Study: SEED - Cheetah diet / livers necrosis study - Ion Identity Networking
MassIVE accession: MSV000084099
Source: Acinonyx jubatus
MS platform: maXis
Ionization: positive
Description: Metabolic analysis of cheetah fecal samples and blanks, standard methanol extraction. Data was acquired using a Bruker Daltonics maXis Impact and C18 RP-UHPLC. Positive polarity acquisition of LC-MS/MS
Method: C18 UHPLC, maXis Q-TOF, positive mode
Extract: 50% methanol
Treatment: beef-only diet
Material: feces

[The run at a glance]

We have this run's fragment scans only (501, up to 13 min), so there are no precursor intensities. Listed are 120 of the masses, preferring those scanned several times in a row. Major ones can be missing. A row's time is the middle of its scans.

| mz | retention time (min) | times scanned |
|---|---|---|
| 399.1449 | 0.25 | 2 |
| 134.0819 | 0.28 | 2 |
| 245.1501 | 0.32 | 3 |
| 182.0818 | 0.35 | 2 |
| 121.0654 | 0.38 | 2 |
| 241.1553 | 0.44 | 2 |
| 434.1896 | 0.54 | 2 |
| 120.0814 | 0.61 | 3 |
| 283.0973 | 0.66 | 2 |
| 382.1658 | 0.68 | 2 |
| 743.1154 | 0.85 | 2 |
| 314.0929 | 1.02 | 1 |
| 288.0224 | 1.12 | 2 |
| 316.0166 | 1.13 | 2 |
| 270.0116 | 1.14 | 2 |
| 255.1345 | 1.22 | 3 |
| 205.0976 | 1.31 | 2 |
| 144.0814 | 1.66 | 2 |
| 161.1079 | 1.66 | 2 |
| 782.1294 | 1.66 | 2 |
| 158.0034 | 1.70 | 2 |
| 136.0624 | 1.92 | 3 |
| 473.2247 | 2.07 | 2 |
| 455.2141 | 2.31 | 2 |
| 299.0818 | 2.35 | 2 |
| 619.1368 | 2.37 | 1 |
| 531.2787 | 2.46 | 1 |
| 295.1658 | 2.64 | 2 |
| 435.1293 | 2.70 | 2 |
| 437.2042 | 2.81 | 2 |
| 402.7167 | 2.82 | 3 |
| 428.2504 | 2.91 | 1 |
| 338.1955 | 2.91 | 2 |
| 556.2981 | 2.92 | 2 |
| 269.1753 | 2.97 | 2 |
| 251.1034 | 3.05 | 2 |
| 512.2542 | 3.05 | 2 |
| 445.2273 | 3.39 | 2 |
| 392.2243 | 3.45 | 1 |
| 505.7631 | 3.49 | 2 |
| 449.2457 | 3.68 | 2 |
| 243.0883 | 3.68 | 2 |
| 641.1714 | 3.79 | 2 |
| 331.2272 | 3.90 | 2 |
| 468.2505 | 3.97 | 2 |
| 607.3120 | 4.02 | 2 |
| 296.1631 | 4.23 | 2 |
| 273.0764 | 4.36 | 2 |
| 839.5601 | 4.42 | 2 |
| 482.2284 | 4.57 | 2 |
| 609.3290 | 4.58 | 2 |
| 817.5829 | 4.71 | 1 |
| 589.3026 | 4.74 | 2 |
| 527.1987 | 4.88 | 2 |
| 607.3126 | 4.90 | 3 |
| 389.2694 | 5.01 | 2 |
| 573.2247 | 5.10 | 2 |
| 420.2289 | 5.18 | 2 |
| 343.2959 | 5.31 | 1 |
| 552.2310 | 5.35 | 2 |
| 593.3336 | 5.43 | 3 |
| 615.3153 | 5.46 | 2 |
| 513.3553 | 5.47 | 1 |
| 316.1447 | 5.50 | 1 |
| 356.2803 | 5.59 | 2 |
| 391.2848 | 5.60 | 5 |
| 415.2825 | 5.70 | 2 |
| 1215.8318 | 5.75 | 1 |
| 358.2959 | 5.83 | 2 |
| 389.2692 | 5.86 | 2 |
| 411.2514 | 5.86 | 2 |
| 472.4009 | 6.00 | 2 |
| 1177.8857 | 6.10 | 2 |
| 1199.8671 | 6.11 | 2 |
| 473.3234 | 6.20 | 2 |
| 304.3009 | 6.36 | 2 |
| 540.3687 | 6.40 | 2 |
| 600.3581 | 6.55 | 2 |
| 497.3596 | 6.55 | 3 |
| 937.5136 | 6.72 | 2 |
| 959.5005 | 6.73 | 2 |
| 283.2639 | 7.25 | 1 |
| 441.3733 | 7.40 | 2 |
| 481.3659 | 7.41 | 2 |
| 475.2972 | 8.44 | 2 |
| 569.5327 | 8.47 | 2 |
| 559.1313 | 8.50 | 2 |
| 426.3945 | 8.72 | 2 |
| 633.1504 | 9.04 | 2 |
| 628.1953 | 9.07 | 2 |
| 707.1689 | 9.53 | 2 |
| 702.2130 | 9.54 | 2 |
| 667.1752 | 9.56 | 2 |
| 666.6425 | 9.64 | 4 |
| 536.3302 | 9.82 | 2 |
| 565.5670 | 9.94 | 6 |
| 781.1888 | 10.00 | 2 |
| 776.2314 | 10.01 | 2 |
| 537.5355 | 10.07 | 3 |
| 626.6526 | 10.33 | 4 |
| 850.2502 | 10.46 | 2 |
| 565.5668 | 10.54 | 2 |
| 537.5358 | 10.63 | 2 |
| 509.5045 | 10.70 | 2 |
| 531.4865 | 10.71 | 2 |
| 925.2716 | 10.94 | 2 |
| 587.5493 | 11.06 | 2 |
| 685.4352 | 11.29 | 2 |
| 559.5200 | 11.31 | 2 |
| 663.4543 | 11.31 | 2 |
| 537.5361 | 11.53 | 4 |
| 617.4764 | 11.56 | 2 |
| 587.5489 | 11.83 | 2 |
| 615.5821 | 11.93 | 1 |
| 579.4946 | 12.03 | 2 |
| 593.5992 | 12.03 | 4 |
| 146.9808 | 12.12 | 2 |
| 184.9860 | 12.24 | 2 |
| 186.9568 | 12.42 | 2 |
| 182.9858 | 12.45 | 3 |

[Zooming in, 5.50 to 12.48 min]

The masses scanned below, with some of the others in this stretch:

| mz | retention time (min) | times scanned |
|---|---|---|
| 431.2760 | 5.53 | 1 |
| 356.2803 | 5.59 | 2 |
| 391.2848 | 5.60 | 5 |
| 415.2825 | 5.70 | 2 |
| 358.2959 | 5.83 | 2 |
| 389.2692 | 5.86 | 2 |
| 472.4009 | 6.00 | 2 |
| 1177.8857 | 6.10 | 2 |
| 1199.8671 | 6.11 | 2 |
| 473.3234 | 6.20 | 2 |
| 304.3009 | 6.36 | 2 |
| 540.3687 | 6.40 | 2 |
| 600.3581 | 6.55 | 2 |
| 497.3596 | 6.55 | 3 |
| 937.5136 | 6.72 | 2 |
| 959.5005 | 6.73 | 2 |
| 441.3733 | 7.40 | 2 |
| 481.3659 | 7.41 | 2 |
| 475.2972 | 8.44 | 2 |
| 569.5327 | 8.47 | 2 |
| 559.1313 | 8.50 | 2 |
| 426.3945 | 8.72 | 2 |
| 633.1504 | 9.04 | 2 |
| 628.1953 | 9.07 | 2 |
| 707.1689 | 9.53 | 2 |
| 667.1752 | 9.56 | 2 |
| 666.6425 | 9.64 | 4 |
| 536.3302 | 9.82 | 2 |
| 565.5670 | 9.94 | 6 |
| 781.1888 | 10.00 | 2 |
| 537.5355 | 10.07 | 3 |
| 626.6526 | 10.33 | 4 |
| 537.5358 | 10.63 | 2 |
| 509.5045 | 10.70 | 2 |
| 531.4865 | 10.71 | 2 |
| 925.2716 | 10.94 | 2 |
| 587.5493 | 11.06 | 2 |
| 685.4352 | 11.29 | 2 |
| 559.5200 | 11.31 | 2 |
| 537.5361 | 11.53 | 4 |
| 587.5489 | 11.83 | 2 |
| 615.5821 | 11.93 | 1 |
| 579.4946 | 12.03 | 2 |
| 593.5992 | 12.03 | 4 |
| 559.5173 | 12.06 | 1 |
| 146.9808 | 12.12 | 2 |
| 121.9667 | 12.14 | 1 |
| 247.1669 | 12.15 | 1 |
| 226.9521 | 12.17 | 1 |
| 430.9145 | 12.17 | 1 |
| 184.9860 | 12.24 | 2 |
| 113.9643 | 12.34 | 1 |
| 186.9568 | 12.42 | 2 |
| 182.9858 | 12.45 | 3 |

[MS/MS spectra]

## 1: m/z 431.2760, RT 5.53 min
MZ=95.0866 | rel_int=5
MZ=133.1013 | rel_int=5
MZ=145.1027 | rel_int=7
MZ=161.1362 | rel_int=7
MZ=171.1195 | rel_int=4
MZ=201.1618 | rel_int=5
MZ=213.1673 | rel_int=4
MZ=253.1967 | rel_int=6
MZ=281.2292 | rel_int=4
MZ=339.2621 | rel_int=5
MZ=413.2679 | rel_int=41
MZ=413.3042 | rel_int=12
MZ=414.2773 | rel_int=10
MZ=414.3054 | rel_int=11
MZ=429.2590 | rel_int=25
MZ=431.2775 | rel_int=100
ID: Ion formula probably C24H40NaO5+. (p = 0.56).
Peak assignments:
431.2775: precursor
414.2773: C24H39NaO4+•
413.2679: C24H38NaO4+
281.2292: C21H29+
145.1027: C11H13+
133.1013: C10H13+
95.0866: C7H11+

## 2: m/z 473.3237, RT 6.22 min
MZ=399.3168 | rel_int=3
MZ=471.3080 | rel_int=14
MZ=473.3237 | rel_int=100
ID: The ion is C27H46NaO5+. A better scan would help confirm this.

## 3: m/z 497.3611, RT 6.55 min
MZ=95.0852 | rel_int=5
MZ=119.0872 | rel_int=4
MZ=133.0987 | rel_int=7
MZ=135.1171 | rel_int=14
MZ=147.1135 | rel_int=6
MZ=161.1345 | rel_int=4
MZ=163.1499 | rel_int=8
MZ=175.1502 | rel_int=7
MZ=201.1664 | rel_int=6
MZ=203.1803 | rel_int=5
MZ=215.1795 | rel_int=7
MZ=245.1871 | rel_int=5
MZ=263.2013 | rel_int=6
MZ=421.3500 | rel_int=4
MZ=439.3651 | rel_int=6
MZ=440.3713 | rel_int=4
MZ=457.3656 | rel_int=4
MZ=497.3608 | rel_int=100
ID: Ion formula probably C30H50NaO4+. A better scan would help confirm this. (p = 0.74).
Peak assignments:
497.3608: precursor
421.3500: C30H45O+
263.2013: C17H27O2+
215.1795: C16H23+
203.1803: C15H23+
163.1499: C12H19+
135.1171: C10H15+
95.0852: C7H11+

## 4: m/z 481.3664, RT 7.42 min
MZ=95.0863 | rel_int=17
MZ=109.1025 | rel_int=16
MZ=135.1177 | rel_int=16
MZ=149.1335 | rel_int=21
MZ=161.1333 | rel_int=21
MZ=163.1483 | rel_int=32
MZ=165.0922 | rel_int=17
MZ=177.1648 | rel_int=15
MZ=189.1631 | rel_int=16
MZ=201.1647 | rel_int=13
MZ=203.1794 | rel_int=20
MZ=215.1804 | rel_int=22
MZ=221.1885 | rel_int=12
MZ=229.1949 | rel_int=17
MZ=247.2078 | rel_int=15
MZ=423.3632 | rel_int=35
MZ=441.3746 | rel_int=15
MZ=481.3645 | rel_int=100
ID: Likely formula C30H50O3 ([M+Na]+, ion C30H50NaO3+). (p = 0.86).
Peak assignments:
481.3645: precursor
247.2078: C17H27O+
221.1885: C13H26NaO+
215.1804: C16H23+
203.1794: C15H23+
201.1647: C15H21+
177.1648: C13H21+
165.0922: C10H13O2+
163.1483: C12H19+
161.1333: C12H17+
149.1335: C11H17+
135.1177: C10H15+
109.1025: C8H13+
95.0863: C7H11+

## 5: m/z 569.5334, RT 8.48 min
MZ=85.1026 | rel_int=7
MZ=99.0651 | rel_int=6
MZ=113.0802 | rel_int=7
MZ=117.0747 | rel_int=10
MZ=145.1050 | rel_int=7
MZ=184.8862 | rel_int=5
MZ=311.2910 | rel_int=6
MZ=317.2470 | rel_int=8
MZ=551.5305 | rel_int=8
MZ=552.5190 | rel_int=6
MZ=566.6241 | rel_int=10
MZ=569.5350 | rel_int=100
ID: Likely inorganic or metal-containing ion. A better scan would help confirm this. (p = 0.78)

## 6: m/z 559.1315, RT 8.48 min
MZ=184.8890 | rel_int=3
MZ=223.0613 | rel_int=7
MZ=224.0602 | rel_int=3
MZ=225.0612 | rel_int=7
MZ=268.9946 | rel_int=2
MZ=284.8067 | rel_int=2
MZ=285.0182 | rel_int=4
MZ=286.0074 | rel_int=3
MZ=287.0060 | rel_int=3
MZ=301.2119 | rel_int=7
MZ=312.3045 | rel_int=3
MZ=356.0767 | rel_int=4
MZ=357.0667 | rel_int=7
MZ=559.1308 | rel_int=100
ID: Likely siloxane background ion. A better scan would help confirm this. (p = 0.93)

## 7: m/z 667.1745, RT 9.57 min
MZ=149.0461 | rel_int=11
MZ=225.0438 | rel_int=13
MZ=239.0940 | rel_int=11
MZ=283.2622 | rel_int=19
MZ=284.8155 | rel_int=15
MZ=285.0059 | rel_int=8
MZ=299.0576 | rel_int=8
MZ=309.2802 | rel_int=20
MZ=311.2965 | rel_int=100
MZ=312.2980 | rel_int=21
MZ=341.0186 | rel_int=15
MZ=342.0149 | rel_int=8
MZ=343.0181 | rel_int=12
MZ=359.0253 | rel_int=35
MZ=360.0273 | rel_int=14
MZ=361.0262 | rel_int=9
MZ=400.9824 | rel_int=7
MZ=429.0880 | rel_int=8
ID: Likely siloxane background ion. A better scan would help confirm this. (p = 0.93)

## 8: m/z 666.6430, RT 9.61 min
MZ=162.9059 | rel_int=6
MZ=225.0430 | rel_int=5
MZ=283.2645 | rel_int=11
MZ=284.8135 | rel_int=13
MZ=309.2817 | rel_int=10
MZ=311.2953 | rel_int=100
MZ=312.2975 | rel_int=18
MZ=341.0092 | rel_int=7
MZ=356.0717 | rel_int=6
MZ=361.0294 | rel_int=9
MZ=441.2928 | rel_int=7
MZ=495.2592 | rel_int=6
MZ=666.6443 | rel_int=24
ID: Ion formula probably C42H84NO4+. (p = 0.64).
Peak assignments:
666.6443: precursor
311.2953: C20H39O2+
309.2817: C20H37O2+
283.2645: C18H35O2+

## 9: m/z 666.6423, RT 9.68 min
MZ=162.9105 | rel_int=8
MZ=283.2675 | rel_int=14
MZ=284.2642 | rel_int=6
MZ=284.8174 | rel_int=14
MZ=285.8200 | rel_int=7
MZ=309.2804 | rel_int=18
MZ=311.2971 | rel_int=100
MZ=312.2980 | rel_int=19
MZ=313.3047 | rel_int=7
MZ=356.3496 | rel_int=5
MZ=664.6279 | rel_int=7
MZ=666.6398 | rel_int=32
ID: Likely siloxane background ion. A better scan would help confirm this. (p = 0.93)

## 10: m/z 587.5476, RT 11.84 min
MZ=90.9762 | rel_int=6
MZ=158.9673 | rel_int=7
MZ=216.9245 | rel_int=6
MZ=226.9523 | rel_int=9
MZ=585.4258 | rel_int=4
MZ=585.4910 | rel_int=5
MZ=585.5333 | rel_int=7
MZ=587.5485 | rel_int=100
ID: Likely inorganic or metal-containing ion. (p = 0.80)

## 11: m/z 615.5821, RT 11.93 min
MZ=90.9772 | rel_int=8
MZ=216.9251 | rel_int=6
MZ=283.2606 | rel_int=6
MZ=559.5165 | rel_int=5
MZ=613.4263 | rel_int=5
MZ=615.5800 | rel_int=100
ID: The ion is C38H76N2NaO2+. This ion alone may not settle the call.

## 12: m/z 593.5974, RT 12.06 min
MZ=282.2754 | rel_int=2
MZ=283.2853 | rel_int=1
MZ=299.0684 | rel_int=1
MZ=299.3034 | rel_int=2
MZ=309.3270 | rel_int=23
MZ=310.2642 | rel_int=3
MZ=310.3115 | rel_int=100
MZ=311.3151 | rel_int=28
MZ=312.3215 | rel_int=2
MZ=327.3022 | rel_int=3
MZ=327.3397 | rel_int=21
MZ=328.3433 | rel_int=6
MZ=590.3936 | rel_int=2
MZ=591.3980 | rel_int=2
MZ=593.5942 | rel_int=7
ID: Likely CCCCCCCCCCCCCCCCCC(=O)NCCNC(=O)CCCCCCCCCCCCCCCCC or a close isomer (C38H76N2O2, [M+H]+). (p = 0.75). Class: Fatty Acyls.
Peak assignments:
593.5942: precursor
327.3397: C20H43N2O+
310.3115: C20H40NO+
309.3270: C20H41N2+

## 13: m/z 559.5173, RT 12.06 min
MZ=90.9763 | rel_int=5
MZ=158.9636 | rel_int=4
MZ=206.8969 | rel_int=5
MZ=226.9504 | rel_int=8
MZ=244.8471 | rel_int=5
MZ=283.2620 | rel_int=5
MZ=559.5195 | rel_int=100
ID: Likely inorganic or metal-containing ion. (p = 0.80)

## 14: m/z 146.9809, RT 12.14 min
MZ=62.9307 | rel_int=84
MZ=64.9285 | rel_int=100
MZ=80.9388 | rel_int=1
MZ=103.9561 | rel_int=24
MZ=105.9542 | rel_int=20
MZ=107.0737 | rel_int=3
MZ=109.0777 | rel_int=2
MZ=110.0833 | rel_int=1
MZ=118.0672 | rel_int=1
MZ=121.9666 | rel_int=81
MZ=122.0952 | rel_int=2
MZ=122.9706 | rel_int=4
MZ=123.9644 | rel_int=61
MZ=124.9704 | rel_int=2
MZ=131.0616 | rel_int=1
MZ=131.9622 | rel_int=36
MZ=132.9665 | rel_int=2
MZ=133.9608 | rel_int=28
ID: Likely inorganic or metal-containing ion. (p = 0.80)

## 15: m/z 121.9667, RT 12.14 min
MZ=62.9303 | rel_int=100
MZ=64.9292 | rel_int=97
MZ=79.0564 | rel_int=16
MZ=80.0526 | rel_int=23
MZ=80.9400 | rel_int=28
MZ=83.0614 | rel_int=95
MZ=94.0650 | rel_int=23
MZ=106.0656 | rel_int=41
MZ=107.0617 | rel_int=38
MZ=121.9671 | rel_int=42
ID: Likely inorganic or metal-containing ion. (p = 0.80)

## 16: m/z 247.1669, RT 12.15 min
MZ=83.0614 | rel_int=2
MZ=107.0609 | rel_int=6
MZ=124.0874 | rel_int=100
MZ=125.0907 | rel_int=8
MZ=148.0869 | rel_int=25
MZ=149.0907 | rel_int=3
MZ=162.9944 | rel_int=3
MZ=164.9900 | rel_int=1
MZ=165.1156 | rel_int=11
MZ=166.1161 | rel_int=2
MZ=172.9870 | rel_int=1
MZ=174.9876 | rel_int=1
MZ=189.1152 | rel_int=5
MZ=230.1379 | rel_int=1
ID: Ion formula probably C12H19N6+. (p = 0.74).
Peak assignments:
189.1152: C10H13N4+
148.0869: C8H10N3+
124.0874: C6H10N3+
107.0609: C6H7N2+

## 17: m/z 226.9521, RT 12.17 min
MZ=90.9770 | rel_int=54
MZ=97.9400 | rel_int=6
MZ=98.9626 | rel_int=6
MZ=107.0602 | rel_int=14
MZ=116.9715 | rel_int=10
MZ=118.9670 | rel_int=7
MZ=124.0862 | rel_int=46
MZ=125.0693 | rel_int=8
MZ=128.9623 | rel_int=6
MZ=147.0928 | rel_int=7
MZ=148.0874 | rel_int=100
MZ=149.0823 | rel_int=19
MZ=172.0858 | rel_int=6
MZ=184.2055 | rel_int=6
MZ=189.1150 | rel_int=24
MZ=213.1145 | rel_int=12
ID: Likely salt cluster ion. A better scan would help confirm this. (p = 0.78)

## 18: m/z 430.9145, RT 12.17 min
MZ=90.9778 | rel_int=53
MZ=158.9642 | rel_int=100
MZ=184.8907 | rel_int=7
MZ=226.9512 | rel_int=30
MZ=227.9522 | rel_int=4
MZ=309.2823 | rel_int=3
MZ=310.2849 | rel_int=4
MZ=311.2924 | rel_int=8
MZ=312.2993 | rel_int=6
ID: Likely salt cluster ion. (p = 0.84)

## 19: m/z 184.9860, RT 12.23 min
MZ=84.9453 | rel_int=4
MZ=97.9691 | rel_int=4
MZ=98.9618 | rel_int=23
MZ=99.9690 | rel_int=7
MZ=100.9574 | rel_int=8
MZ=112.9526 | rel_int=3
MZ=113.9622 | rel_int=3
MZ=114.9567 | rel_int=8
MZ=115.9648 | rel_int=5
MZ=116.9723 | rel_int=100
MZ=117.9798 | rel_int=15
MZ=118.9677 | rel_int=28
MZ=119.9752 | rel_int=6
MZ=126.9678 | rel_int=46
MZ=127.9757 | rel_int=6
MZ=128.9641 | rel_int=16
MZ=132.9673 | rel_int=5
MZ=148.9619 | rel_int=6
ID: Likely inorganic or metal-containing ion. (p = 0.80)

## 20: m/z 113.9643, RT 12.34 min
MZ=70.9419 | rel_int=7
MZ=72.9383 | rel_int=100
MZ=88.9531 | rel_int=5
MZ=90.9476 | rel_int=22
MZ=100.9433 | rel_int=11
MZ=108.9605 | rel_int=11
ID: Reads as iron adduct ion (FeC2H4NO+). (p = 0.97)

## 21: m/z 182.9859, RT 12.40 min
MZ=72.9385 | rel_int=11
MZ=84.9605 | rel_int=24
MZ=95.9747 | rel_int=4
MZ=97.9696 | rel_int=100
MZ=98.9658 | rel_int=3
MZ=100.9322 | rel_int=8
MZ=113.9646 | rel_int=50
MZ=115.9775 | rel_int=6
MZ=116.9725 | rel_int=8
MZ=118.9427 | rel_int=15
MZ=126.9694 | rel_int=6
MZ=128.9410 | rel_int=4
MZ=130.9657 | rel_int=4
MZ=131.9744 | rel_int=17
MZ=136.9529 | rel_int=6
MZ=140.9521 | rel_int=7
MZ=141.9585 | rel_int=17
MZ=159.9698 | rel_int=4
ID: Likely inorganic or metal-containing ion. (p = 0.80)

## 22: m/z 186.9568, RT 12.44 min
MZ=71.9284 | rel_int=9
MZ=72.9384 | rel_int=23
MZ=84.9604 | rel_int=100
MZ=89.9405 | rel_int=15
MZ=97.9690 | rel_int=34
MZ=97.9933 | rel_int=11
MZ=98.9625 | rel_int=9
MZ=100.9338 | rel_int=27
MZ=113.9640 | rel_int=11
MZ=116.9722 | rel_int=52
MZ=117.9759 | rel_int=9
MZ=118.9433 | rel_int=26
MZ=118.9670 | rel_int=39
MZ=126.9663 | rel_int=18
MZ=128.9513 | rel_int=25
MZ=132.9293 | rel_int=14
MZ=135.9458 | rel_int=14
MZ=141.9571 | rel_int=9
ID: Likely inorganic or metal-containing ion. (p = 0.80)

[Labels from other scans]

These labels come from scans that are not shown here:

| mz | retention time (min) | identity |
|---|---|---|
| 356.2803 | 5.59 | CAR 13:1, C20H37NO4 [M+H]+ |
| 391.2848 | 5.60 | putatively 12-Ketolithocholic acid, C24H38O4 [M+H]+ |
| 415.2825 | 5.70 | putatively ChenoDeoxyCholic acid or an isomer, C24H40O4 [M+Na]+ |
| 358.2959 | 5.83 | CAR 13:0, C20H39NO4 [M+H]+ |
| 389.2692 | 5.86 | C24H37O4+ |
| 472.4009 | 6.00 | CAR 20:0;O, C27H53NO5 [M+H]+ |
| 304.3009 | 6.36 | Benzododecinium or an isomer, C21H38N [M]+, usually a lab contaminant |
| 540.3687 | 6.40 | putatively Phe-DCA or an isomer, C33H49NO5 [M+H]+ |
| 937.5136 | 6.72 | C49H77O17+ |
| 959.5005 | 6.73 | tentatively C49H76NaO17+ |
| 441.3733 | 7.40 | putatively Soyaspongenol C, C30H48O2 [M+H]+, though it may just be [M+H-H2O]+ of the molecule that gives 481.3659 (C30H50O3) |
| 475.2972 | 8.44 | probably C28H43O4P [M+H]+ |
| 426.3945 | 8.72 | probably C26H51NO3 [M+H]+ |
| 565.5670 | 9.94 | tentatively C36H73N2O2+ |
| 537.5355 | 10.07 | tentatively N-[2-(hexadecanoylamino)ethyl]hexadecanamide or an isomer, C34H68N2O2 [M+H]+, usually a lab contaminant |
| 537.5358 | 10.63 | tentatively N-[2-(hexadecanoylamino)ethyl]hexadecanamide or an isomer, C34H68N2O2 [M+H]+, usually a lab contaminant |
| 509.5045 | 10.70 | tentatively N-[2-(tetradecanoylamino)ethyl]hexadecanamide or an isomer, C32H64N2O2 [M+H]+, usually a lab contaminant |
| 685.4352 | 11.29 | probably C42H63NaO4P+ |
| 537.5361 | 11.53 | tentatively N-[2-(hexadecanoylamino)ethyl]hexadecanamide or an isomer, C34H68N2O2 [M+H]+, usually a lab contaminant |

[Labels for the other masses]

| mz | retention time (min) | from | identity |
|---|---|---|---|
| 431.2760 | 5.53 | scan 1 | tentatively C24H40NaO5+ |
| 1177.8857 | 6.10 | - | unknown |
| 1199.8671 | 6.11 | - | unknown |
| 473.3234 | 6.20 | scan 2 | probably C27H46NaO5+ |
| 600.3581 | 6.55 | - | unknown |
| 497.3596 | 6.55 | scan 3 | tentatively C30H50NaO4+ |
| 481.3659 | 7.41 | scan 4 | probably C30H50O3 [M+Na]+ |
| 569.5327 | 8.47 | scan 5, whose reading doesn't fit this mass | unknown |
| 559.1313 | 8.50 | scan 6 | probably a siloxane background ion |
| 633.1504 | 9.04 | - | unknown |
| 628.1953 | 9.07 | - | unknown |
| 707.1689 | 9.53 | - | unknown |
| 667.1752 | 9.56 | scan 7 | probably a siloxane background ion |
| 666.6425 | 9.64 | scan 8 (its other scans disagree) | tentatively C42H84NO4+ |
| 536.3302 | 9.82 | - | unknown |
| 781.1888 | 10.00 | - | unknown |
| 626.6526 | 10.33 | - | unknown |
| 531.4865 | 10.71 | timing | probably [M+Na]+ of the molecule that gives 509.5045 (C32H64N2O2), usually a lab contaminant |
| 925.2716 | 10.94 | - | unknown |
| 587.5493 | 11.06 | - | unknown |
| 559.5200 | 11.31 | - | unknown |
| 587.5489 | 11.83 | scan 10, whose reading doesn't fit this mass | unknown |
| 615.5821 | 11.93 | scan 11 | probably C38H76N2NaO2+ |
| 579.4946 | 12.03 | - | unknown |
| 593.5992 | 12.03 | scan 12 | likely CCCCCCCCCCCCCCCCCC(=O)NCCNC(=O)CCCCCCCCCCCCCCCCC or an isomer, C38H76N2O2 [M+H]+, usually a lab contaminant |
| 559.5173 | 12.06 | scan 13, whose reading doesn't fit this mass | unknown |
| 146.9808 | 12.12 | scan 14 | probably an inorganic or metal-containing ion |
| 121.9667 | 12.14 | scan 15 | probably an inorganic or metal-containing ion |
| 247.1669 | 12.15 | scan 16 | tentatively C12H19N6+ |
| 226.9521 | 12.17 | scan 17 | probably a salt cluster ion |
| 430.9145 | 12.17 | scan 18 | probably a salt cluster ion |
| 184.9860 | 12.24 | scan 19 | probably an inorganic or metal-containing ion |
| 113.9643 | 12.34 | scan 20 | probably an iron adduct ion |
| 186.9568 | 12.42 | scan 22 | probably an inorganic or metal-containing ion |
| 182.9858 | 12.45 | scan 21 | probably an inorganic or metal-containing ion |

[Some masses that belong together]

- At 10.70 min, 2 masses probably come from one molecule, tentatively N-[2-(tetradecanoylamino)ethyl]hexadecanamide or an isomer (C32H64N2O2), usually a lab contaminant: 509.5045 [M+H]+ and 531.4865 [M+Na]+.